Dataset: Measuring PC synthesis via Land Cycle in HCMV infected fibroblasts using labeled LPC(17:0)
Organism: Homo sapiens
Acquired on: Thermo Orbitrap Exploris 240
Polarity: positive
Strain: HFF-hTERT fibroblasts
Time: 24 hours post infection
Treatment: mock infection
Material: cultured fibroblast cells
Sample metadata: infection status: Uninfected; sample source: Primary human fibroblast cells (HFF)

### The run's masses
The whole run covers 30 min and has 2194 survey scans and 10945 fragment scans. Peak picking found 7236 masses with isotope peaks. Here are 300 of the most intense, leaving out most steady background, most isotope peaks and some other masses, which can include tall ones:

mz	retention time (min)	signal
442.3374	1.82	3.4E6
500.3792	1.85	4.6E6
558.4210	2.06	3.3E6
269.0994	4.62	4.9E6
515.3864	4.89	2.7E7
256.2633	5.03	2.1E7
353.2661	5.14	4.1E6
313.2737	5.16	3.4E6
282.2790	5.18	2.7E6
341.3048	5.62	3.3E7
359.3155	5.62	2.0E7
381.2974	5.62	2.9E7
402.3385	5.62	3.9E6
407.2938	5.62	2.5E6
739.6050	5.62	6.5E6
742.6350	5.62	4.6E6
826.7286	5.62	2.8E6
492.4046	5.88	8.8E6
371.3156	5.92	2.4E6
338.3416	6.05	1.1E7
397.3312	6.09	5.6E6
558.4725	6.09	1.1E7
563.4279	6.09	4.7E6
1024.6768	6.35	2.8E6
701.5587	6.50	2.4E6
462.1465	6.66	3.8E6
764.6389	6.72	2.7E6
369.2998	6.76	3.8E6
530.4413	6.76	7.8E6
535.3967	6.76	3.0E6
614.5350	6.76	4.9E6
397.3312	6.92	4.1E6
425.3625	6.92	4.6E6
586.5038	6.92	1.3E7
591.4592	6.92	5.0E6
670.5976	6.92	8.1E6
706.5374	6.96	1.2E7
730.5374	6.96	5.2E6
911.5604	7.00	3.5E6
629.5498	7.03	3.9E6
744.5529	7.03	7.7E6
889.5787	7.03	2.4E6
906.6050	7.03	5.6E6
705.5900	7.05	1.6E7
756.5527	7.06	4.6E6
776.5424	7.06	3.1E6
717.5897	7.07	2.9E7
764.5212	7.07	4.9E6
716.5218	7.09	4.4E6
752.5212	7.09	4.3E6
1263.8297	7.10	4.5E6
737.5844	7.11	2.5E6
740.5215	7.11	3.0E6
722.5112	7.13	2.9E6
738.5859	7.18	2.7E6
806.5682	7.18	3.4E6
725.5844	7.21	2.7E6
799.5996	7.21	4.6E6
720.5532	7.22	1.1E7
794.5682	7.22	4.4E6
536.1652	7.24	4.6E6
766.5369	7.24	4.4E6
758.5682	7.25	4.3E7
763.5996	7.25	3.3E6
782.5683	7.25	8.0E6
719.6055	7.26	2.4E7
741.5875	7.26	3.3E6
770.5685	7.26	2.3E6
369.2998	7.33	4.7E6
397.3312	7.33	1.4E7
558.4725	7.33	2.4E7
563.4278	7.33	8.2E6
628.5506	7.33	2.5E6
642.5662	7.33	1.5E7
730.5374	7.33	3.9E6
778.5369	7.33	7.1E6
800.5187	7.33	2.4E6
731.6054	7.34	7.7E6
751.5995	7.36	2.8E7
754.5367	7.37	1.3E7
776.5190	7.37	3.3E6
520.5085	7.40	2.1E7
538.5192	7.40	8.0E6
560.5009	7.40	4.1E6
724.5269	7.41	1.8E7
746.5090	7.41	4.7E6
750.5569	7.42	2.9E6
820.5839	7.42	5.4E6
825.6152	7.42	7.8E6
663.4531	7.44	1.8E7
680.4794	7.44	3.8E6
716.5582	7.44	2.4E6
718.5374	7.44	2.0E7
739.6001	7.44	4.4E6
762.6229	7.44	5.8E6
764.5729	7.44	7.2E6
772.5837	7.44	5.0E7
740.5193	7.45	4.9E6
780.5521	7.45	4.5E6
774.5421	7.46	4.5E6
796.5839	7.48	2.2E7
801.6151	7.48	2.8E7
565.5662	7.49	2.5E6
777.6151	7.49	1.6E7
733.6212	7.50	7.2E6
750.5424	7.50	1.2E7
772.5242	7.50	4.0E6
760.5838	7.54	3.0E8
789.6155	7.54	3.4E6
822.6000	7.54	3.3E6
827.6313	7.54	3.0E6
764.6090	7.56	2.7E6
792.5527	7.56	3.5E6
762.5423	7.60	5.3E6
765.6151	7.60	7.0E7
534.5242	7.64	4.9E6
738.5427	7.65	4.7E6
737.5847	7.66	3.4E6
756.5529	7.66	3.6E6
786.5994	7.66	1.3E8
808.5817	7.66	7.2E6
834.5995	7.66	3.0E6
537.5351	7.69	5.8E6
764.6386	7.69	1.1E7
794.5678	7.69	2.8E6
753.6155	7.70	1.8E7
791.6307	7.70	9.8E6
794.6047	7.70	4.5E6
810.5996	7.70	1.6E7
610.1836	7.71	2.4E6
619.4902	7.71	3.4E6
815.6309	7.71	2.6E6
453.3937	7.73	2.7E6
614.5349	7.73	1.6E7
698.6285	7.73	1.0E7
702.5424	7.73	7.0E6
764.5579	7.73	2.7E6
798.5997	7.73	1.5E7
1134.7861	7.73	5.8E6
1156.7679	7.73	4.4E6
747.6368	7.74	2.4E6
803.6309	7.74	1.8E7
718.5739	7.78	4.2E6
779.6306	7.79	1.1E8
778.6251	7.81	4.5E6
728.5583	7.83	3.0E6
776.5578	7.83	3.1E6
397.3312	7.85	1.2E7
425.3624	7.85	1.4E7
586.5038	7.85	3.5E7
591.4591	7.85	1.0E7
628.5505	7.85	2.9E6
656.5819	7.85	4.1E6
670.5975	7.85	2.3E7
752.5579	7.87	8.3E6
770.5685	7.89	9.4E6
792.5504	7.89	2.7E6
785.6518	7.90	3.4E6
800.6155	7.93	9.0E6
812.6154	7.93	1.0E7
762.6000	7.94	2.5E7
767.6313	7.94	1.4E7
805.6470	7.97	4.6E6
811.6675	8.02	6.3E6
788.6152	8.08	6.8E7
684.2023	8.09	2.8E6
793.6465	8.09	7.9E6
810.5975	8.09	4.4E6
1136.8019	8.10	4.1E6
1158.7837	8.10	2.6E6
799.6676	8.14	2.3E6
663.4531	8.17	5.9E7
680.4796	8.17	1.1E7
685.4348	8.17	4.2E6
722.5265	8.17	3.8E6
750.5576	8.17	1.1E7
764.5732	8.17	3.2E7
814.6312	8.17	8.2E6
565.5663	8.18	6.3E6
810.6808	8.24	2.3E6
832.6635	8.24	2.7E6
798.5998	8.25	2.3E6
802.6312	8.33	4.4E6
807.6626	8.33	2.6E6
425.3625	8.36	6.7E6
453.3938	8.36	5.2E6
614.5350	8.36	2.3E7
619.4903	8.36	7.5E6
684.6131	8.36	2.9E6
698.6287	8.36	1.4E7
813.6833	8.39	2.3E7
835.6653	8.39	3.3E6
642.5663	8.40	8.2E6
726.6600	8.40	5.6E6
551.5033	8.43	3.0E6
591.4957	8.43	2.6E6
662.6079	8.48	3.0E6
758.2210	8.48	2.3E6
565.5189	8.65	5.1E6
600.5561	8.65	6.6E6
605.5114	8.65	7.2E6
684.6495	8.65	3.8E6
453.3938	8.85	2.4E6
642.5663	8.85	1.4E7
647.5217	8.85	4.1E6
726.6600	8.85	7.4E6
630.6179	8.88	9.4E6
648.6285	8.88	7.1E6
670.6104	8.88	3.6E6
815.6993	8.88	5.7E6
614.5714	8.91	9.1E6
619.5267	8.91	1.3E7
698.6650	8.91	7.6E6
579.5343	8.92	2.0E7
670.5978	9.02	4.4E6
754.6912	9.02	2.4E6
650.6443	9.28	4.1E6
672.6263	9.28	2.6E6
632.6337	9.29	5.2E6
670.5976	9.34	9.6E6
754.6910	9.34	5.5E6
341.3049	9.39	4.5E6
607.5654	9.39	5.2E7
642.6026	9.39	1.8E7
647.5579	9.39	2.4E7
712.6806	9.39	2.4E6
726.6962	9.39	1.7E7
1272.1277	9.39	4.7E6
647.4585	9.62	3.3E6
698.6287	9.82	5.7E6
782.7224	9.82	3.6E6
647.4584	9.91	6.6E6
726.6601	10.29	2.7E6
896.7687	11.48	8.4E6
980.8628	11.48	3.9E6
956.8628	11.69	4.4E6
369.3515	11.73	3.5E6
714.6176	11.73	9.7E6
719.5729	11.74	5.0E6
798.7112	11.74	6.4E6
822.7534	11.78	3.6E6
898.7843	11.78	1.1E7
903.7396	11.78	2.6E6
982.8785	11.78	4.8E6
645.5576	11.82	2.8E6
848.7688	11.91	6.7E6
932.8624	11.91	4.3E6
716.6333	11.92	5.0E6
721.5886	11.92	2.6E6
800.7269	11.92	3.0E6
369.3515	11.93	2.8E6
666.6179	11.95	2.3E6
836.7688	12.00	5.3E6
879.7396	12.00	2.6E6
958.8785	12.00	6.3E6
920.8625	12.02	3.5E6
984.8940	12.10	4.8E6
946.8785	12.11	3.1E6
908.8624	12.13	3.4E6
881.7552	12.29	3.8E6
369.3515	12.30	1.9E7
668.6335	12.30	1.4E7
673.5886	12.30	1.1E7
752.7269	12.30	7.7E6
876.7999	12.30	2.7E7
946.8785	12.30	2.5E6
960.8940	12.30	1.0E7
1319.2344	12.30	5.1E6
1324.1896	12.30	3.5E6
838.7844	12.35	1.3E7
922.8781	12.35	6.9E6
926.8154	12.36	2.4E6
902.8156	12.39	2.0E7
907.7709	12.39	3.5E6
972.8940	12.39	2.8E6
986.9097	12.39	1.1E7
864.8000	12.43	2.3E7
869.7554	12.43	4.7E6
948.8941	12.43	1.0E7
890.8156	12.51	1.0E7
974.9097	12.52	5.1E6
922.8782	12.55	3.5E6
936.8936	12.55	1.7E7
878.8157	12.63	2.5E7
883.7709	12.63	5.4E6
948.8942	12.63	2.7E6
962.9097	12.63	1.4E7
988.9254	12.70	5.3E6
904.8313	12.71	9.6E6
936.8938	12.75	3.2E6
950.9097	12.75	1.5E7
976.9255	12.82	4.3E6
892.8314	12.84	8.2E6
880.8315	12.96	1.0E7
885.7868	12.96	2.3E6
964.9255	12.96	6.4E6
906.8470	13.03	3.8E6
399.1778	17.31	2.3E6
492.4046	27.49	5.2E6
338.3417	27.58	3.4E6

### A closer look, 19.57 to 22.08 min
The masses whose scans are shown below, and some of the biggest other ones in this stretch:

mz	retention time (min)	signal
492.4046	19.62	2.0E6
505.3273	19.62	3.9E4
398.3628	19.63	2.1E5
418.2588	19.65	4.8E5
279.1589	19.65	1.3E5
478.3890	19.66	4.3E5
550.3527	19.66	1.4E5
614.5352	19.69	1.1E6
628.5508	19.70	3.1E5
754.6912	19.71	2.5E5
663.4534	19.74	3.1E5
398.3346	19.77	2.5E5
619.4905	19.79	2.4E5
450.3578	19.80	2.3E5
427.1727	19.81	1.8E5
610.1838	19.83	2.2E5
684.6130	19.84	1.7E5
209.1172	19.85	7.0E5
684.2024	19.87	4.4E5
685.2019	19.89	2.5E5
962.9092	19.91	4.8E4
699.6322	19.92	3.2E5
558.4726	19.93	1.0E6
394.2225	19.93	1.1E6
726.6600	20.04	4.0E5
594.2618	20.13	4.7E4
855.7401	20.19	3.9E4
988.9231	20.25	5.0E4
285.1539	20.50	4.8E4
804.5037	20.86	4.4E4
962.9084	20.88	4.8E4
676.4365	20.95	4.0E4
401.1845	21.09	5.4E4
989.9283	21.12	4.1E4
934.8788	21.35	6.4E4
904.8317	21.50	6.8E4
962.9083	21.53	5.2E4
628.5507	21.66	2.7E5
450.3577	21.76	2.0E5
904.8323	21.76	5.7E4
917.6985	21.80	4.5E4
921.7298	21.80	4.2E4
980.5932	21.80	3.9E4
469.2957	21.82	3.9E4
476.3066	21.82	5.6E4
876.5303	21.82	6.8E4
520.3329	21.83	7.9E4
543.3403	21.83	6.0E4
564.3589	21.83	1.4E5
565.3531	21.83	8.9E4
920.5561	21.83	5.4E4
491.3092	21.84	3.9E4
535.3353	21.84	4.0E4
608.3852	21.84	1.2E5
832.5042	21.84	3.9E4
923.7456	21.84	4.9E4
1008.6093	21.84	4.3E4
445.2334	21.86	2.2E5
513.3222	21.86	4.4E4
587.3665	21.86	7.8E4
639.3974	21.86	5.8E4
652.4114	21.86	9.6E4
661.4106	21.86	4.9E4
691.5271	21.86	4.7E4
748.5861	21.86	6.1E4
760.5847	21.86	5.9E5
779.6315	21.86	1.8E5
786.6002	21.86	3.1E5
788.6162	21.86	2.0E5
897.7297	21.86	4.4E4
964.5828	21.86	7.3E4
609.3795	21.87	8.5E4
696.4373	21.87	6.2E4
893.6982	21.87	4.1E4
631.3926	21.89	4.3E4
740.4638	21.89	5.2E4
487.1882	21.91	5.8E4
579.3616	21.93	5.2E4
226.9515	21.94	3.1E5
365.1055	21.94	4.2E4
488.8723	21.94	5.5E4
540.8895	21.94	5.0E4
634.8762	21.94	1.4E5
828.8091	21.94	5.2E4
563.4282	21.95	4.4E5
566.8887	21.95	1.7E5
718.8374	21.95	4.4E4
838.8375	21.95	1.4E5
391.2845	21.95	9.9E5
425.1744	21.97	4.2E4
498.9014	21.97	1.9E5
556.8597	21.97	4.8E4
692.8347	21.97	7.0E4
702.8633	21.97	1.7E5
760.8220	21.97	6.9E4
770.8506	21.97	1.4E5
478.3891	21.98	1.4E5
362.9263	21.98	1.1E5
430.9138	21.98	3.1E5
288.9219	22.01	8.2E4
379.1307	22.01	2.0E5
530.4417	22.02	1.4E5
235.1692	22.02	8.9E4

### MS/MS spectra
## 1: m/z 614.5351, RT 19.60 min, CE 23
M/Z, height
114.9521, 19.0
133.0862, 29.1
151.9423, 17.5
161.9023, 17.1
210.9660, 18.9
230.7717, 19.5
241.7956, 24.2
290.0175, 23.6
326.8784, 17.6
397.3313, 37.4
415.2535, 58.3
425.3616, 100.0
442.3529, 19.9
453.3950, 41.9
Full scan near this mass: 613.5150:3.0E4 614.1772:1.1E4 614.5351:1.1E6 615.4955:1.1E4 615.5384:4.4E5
C36H72NO6+; most likely C36H68O6 as [M+NH4]+. No structure assigned. Some main peaks are unassigned, so the spectrum may be mixed.

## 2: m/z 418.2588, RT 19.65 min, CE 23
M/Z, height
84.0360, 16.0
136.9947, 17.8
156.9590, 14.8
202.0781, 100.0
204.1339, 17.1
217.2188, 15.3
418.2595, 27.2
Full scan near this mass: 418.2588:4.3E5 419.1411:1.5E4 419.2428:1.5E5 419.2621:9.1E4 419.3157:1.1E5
Best ion formula, uncertain: C24H36NO5+. Another ion of the same compound would help confirm this.
Peaks:
202.0781: C16H10+•
418.2595: C24H36NO5+ (precursor)

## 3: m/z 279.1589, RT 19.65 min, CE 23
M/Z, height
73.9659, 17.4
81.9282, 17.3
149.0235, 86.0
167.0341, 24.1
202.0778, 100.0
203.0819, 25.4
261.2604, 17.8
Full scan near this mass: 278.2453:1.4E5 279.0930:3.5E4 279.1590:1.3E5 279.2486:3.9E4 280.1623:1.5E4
Composition C16H23O4+; not identified further. A better scan would help confirm this.

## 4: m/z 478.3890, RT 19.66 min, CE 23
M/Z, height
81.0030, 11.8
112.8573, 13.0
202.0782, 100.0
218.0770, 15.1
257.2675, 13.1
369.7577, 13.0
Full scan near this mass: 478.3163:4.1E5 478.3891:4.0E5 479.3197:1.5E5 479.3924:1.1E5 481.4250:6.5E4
Best ion formula, uncertain: C29H52NO4+. The spectrum may be mixed.

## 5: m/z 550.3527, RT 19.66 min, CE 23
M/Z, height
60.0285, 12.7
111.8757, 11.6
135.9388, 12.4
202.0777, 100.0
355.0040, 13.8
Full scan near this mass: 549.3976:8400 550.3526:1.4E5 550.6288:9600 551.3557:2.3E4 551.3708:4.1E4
Ranked ion formulas (unconfirmed): C34H48NO5+, score 0.10. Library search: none.

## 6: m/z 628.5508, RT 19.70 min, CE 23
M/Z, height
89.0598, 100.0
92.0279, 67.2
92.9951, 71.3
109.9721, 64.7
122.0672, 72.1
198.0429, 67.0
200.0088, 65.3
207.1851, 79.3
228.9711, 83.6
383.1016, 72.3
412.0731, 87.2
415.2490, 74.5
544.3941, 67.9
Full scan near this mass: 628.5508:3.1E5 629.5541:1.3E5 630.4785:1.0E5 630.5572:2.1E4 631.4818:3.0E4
Best ion formula, uncertain: C37H74NO6+. A better scan would help confirm this. Some main peaks are unassigned, so the spectrum may be mixed.

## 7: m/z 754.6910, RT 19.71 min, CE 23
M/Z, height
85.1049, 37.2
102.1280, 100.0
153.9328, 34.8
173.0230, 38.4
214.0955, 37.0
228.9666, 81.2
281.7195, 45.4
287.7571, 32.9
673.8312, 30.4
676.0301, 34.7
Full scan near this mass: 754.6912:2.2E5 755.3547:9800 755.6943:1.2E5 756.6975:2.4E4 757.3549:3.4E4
Best ion formula, uncertain: C46H92NO6+. Some main peaks are unassigned, so the spectrum may be mixed.

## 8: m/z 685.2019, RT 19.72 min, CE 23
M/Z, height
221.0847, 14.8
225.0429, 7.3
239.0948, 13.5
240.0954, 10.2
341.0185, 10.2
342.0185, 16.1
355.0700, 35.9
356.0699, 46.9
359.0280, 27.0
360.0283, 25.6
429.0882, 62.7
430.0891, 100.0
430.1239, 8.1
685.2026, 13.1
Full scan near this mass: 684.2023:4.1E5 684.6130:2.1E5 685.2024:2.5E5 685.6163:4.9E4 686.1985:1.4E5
Likely siloxane background ion. The spectrum may be mixed.

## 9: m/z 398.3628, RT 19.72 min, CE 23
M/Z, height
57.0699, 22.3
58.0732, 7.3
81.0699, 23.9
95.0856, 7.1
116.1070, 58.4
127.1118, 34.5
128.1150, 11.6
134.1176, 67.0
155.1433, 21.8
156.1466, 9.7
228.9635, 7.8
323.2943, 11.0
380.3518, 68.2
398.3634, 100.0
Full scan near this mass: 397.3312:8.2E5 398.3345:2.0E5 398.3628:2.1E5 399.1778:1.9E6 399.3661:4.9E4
Tentatively the lipid FA 18:1 amide of diisopropanolamine (C24H47NO3, [M+H]+). The spectrum may be mixed.
Peaks:
57.0699: C4H9+
81.0699: C6H9+
95.0856: C7H11+
116.1070: C6H14NO+
127.1118: C8H15O+
134.1176: C6H16NO2+
155.1433: C10H19O+
323.2943: C21H39O2+ loss of C3H9NO
380.3518: C24H46NO2+ loss of H2O
398.3634: C24H48NO3+ (precursor)

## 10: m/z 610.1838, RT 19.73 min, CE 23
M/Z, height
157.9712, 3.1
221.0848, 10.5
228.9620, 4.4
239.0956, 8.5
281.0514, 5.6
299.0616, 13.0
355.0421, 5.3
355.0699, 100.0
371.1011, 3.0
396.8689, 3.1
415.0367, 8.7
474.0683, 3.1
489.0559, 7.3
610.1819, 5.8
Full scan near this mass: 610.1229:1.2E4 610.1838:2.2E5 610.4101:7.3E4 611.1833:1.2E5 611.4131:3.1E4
Likely siloxane background ion.

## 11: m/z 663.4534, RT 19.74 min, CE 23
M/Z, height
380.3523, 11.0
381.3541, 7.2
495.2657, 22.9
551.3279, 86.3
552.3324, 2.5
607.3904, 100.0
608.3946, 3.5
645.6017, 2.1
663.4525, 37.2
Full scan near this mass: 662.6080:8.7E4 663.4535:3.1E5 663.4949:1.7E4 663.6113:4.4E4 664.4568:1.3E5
[M+H]+ of C42H63O4P, probably Tris(2,4-di-tert-butylphenyl)phosphate, CC(C)(C)c1ccc(OP(=O)(Oc2ccc(C(C)(C)C)cc2C(C)(C)C)Oc2ccc(C(C)(C)C)cc2C(C)(C)C)c(C(C)(C)C)c1. Likely class: Organic phosphoric acids and derivatives.
Structure candidates for C42H63O4P [M+H]+, most likely first:
Tris(2,4-di-tert-butylphenyl)phosphate, CC(C)(C)c1ccc(OP(=O)(Oc2ccc(C(C)(C)C)cc2C(C)(C)C)Oc2ccc(C(C)(C)C)cc2C(C)(C)C)c(C(C)(C)C)c1, p=78%
none of these, p=22%
Peaks:
495.2657: C30H40O4P+
551.3279: C34H48O4P+
607.3904: C38H56O4P+ loss of C4H8
663.4525: C42H64O4P+ (precursor)

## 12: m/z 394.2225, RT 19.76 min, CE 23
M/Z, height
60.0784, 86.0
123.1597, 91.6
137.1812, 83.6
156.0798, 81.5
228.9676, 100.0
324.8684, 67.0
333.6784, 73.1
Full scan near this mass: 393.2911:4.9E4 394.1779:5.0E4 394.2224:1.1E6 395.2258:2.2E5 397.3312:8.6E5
Best ion formula, uncertain: C21H32NO6+. Another ion of the same compound would help confirm this.

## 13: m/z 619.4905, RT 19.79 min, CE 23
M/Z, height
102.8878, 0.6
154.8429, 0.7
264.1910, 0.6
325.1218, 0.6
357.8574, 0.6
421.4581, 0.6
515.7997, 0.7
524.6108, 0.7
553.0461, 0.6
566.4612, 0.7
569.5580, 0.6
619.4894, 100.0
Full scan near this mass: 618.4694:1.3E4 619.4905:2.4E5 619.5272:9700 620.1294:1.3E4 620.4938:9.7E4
Best ion formula, uncertain: C36H68NaO6+. Another ion of the same compound would help confirm this.

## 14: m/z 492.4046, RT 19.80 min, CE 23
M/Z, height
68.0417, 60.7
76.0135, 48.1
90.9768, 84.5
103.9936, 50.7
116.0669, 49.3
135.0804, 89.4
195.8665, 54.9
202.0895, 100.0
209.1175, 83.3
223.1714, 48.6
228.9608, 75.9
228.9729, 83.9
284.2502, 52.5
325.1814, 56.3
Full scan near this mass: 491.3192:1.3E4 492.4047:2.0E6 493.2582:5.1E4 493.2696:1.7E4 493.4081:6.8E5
Best ion formula, uncertain: C30H54NO4+. A better scan would help confirm this. Some main peaks are unassigned, so the spectrum may be mixed.

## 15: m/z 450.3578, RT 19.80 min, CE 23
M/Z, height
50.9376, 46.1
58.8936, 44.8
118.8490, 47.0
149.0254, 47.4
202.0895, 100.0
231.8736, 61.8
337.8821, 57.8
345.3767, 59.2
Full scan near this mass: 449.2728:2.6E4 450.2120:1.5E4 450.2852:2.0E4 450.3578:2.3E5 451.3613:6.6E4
Best ion formula, uncertain: C27H48NO4+. A better scan would help confirm this. Some main peaks are unassigned, so the spectrum may be mixed.

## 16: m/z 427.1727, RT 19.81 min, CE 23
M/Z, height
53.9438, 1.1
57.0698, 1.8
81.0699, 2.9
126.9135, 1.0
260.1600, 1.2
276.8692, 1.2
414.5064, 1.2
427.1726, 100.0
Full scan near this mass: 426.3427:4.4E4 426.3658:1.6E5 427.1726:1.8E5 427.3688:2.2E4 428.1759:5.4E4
Tentatively C=C1C(=O)OC2C=C(COC(C)=O)CCC=C(C=O)CC(OC(=O)C(C)CC)C12 (C22H28O7, [M+Na]+).

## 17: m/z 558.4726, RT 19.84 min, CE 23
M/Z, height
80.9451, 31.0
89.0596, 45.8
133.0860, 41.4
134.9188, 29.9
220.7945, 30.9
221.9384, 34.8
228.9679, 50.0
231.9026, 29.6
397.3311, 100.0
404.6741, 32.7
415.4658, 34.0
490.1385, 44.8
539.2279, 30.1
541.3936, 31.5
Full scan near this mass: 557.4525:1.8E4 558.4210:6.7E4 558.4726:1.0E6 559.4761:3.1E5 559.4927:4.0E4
Best ion formula, uncertain: C32H64NO6+.

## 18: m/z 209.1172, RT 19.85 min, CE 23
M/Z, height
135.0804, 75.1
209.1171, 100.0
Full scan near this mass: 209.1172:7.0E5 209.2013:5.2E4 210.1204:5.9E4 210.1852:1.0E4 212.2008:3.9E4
C12H17O3+; most likely C12H16O3 as [M+H]+. No structure assigned.
Peaks:
135.0804: C9H11O+ loss of C3H6O2
209.1171: C12H17O3+ (precursor)

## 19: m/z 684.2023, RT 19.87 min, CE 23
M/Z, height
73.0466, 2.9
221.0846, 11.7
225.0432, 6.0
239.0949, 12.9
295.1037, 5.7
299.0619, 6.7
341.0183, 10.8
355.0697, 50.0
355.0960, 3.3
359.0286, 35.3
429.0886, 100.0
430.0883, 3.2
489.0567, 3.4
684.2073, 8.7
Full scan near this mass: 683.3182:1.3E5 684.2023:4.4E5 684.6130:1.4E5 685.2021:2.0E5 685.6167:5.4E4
Likely siloxane background ion.

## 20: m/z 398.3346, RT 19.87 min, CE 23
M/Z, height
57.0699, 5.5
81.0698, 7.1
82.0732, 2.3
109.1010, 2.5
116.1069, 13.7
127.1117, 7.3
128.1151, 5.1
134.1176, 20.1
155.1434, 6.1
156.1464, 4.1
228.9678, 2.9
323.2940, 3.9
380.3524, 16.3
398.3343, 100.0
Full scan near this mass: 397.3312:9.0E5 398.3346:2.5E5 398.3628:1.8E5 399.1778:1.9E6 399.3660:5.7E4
Composition C24H45O4+; not identified further. The selected precursor is its M+1 isotope peak.

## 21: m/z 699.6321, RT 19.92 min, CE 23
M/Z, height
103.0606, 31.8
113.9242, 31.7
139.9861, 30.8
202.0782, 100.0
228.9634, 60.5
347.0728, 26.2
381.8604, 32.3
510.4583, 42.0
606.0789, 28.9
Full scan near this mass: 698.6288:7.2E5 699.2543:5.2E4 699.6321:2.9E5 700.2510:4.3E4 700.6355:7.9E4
Best ion formula, uncertain: C42H84NO6+. The selected precursor is its M+1 isotope peak.

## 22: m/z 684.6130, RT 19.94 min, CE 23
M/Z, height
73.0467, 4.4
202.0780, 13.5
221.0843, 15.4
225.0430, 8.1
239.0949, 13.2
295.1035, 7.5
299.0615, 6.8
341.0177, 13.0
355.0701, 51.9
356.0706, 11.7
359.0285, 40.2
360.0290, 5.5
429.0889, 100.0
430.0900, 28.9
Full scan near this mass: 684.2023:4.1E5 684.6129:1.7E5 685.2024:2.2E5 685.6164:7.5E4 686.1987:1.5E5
Likely siloxane background ion. The spectrum may be mixed.

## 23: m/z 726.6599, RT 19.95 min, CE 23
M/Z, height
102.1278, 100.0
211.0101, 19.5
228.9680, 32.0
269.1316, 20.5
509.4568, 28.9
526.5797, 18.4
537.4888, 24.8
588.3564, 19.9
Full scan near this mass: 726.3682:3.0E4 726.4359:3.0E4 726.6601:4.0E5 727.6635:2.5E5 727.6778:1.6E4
Composition C44H88NO6+; not identified further. Likely class: Glycerolipids.
Peaks:
509.4568: C32H61O4+
537.4888: C34H65O4+

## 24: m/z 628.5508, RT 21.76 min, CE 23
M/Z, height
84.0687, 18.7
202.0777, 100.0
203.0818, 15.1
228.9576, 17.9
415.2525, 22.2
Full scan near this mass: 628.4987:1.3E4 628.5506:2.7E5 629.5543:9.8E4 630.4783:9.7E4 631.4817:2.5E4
Best ion formula, uncertain: C37H74NO6+. A better scan would help confirm this.

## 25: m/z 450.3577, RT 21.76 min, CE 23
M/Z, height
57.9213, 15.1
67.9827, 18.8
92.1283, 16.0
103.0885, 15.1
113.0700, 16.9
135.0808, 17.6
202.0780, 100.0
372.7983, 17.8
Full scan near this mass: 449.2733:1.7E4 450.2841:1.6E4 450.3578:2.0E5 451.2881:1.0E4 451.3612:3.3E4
Best ion formula, uncertain: C27H48NO4+.

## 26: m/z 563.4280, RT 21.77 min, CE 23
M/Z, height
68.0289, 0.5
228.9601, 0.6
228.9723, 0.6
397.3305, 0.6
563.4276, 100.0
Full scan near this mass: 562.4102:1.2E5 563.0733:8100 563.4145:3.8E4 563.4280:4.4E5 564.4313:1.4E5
Best ion formula, uncertain: C32H60NaO6+.

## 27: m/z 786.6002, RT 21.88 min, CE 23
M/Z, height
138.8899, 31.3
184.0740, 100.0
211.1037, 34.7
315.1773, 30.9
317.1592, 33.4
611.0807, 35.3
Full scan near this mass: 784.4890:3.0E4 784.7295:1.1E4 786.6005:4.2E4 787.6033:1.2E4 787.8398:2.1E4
Level 3: PC 36:2 | C44H84NO8P | [M+H]+.
Peaks:
184.0740: C5H15NO4P+

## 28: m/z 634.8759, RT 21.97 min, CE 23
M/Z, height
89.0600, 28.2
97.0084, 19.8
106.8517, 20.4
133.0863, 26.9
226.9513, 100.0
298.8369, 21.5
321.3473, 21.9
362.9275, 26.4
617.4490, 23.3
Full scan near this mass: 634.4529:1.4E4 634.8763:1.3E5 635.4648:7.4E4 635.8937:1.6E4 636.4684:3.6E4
No formula scored well. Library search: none.

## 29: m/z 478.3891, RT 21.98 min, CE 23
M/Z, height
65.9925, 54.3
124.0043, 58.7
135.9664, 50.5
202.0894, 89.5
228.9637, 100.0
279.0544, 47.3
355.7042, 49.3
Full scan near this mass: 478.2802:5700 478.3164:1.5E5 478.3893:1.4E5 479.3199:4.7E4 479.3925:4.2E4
Best ion formula, uncertain: C29H52NO4+. A better scan would help confirm this. Some main peaks are unassigned, so the spectrum may be mixed. The spectrum may be mixed.

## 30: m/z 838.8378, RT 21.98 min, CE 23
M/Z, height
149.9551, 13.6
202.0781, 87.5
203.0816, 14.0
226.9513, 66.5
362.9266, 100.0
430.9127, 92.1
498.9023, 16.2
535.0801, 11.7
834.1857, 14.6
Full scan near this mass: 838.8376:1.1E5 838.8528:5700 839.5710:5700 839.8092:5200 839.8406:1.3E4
Likely salt cluster ion.

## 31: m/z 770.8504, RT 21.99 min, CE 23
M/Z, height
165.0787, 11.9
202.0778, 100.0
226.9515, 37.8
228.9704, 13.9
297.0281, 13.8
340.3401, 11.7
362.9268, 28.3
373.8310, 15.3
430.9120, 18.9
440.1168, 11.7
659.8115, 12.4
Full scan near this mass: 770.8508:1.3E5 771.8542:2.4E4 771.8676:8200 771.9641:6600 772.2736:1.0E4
Likely salt cluster ion. A better scan would help confirm this.

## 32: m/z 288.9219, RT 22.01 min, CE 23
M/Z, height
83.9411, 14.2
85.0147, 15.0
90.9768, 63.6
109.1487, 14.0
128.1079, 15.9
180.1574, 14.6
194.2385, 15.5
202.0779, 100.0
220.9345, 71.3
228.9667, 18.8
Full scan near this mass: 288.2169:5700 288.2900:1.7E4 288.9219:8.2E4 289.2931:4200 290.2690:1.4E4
Likely inorganic or metal-containing ion.

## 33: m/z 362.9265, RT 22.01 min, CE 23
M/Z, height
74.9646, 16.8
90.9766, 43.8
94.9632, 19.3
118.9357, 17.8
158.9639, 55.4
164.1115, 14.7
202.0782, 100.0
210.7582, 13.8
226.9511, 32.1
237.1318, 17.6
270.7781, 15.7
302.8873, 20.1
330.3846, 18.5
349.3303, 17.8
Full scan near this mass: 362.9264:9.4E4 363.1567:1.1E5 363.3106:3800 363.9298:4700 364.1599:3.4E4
Likely salt cluster ion. The spectrum may be mixed.

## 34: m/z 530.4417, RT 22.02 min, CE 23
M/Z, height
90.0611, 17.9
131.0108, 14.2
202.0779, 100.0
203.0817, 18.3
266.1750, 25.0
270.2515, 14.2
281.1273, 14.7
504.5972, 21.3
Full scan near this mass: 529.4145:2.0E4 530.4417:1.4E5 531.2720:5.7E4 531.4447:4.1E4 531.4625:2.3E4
Best ion formula, uncertain: C30H60NO6+. A better scan would help confirm this.

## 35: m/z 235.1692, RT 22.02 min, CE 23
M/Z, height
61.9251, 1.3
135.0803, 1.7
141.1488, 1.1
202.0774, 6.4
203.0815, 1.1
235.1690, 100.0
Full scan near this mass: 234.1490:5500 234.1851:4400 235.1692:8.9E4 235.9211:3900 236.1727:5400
Best ion formula, uncertain: C15H23O2+. A better scan would help confirm this.

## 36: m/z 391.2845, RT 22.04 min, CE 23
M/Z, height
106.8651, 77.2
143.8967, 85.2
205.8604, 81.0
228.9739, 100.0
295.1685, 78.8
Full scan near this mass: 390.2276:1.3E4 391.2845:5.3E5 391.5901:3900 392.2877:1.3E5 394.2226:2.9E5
Best ion formula, uncertain: C24H39O4+. Another ion of the same compound would help confirm this. Some main peaks are unassigned, so the spectrum may be mixed.

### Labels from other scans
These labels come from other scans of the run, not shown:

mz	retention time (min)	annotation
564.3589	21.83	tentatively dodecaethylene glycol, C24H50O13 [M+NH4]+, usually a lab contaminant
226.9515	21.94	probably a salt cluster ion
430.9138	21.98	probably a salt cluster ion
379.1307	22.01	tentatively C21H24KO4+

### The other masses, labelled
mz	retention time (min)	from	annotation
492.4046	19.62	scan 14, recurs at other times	tentatively C30H54NO4+ (the spectrum may be mixed) (perhaps background, or a peak's tail)
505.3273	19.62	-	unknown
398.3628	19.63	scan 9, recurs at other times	tentatively FA 18:1 amide of diisopropanolamine, C24H47NO3 [M+H]+ (the spectrum may be mixed), usually a lab contaminant (perhaps background, or a peak's tail)
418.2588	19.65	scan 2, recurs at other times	tentatively C24H36NO5+ (perhaps background, or a peak's tail)
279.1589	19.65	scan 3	probably C16H23O4+
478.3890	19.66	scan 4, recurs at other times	tentatively C29H52NO4+ (the spectrum may be mixed) (perhaps background, or a peak's tail)
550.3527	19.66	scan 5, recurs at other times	unknown (perhaps background, or a peak's tail)
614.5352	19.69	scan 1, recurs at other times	probably C36H68O6 [M+NH4]+ (the spectrum may be mixed) (perhaps background, or a peak's tail)
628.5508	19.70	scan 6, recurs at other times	tentatively C37H74NO6+ (the spectrum may be mixed) (perhaps background, or a peak's tail)
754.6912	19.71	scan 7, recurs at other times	tentatively C46H92NO6+ (the spectrum may be mixed) (perhaps background, or a peak's tail)
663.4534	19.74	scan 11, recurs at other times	likely Tris(2,4-di-tert-butylphenyl)phosphate, C42H63O4P [M+H]+, usually a lab contaminant (perhaps background, or a peak's tail)
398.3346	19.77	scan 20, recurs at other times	perhaps an isotope peak of C24H45O4+ (perhaps background, or a peak's tail)
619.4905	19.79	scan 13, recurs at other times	tentatively C36H68NaO6+ (perhaps background, or a peak's tail)
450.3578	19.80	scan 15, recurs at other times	tentatively C27H48NO4+ (the spectrum may be mixed) (perhaps background, or a peak's tail)
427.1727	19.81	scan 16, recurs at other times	tentatively C=C1C(=O)OC2C=C(COC(C)=O)CCC=C(C=O)CC(OC(=O)C(C)CC)C12, C22H28O7 [M+Na]+ (perhaps background, or a peak's tail)
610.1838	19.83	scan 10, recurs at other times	probably a siloxane background ion (perhaps background, or a peak's tail)
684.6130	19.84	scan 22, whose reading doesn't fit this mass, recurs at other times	unknown (perhaps background, or a peak's tail)
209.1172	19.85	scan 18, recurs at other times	probably C12H16O3 [M+H]+ (perhaps background, or a peak's tail)
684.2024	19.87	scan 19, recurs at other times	probably a siloxane background ion (perhaps background, or a peak's tail)
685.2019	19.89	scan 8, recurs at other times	probably a siloxane background ion (perhaps background, or a peak's tail)
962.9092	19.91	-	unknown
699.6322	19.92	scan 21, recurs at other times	perhaps an isotope peak of C42H84NO6+ (perhaps background, or a peak's tail)
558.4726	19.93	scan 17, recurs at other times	tentatively C32H64NO6+ (perhaps background, or a peak's tail)
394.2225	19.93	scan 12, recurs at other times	tentatively C21H32NO6+ (perhaps background, or a peak's tail)
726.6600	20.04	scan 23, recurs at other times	C44H88NO6+ (perhaps background, or a peak's tail)
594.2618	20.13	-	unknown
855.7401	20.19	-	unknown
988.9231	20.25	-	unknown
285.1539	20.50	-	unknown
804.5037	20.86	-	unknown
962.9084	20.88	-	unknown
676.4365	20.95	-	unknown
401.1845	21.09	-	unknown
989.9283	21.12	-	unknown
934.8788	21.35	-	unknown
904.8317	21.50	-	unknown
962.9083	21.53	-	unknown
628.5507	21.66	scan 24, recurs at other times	tentatively C37H74NO6+ (perhaps background, or a peak's tail)
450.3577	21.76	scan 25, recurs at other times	tentatively C27H48NO4+ (perhaps background, or a peak's tail)
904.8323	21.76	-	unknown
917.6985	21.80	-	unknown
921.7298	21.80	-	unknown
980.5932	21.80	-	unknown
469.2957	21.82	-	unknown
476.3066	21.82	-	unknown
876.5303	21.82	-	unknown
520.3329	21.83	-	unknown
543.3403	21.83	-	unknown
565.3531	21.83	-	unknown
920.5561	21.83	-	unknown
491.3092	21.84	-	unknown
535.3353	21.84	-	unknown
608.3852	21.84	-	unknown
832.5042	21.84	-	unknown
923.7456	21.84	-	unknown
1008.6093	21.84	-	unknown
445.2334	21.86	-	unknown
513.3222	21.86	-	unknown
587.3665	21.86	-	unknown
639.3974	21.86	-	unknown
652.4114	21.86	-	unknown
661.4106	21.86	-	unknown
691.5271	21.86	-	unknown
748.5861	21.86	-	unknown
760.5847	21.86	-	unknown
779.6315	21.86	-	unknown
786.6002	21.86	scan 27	PC 36:2, C44H84NO8P [M+H]+
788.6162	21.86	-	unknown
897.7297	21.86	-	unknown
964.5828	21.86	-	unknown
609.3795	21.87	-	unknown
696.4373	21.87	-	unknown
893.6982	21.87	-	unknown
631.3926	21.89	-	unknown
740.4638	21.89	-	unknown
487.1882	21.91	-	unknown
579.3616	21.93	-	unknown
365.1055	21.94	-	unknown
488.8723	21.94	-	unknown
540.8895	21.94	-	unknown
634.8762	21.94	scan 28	unknown
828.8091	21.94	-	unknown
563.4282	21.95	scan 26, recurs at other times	tentatively C32H60NaO6+ (perhaps background, or a peak's tail)
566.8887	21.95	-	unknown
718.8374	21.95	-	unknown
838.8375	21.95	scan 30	probably a salt cluster ion
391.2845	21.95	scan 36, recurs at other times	tentatively C24H39O4+ (the spectrum may be mixed) (perhaps background, or a peak's tail)
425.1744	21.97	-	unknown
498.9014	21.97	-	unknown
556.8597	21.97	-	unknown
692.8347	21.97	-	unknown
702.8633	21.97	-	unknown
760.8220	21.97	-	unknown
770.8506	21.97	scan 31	probably a salt cluster ion
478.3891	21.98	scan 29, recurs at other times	tentatively C29H52NO4+ (the spectrum may be mixed) (perhaps background, or a peak's tail)
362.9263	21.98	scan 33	probably a salt cluster ion
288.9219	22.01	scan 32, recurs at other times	probably an inorganic or metal-containing ion (perhaps background, or a peak's tail)
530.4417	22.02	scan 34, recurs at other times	tentatively C30H60NO6+ (perhaps background, or a peak's tail)
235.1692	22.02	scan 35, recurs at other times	tentatively C15H23O2+ (perhaps background, or a peak's tail)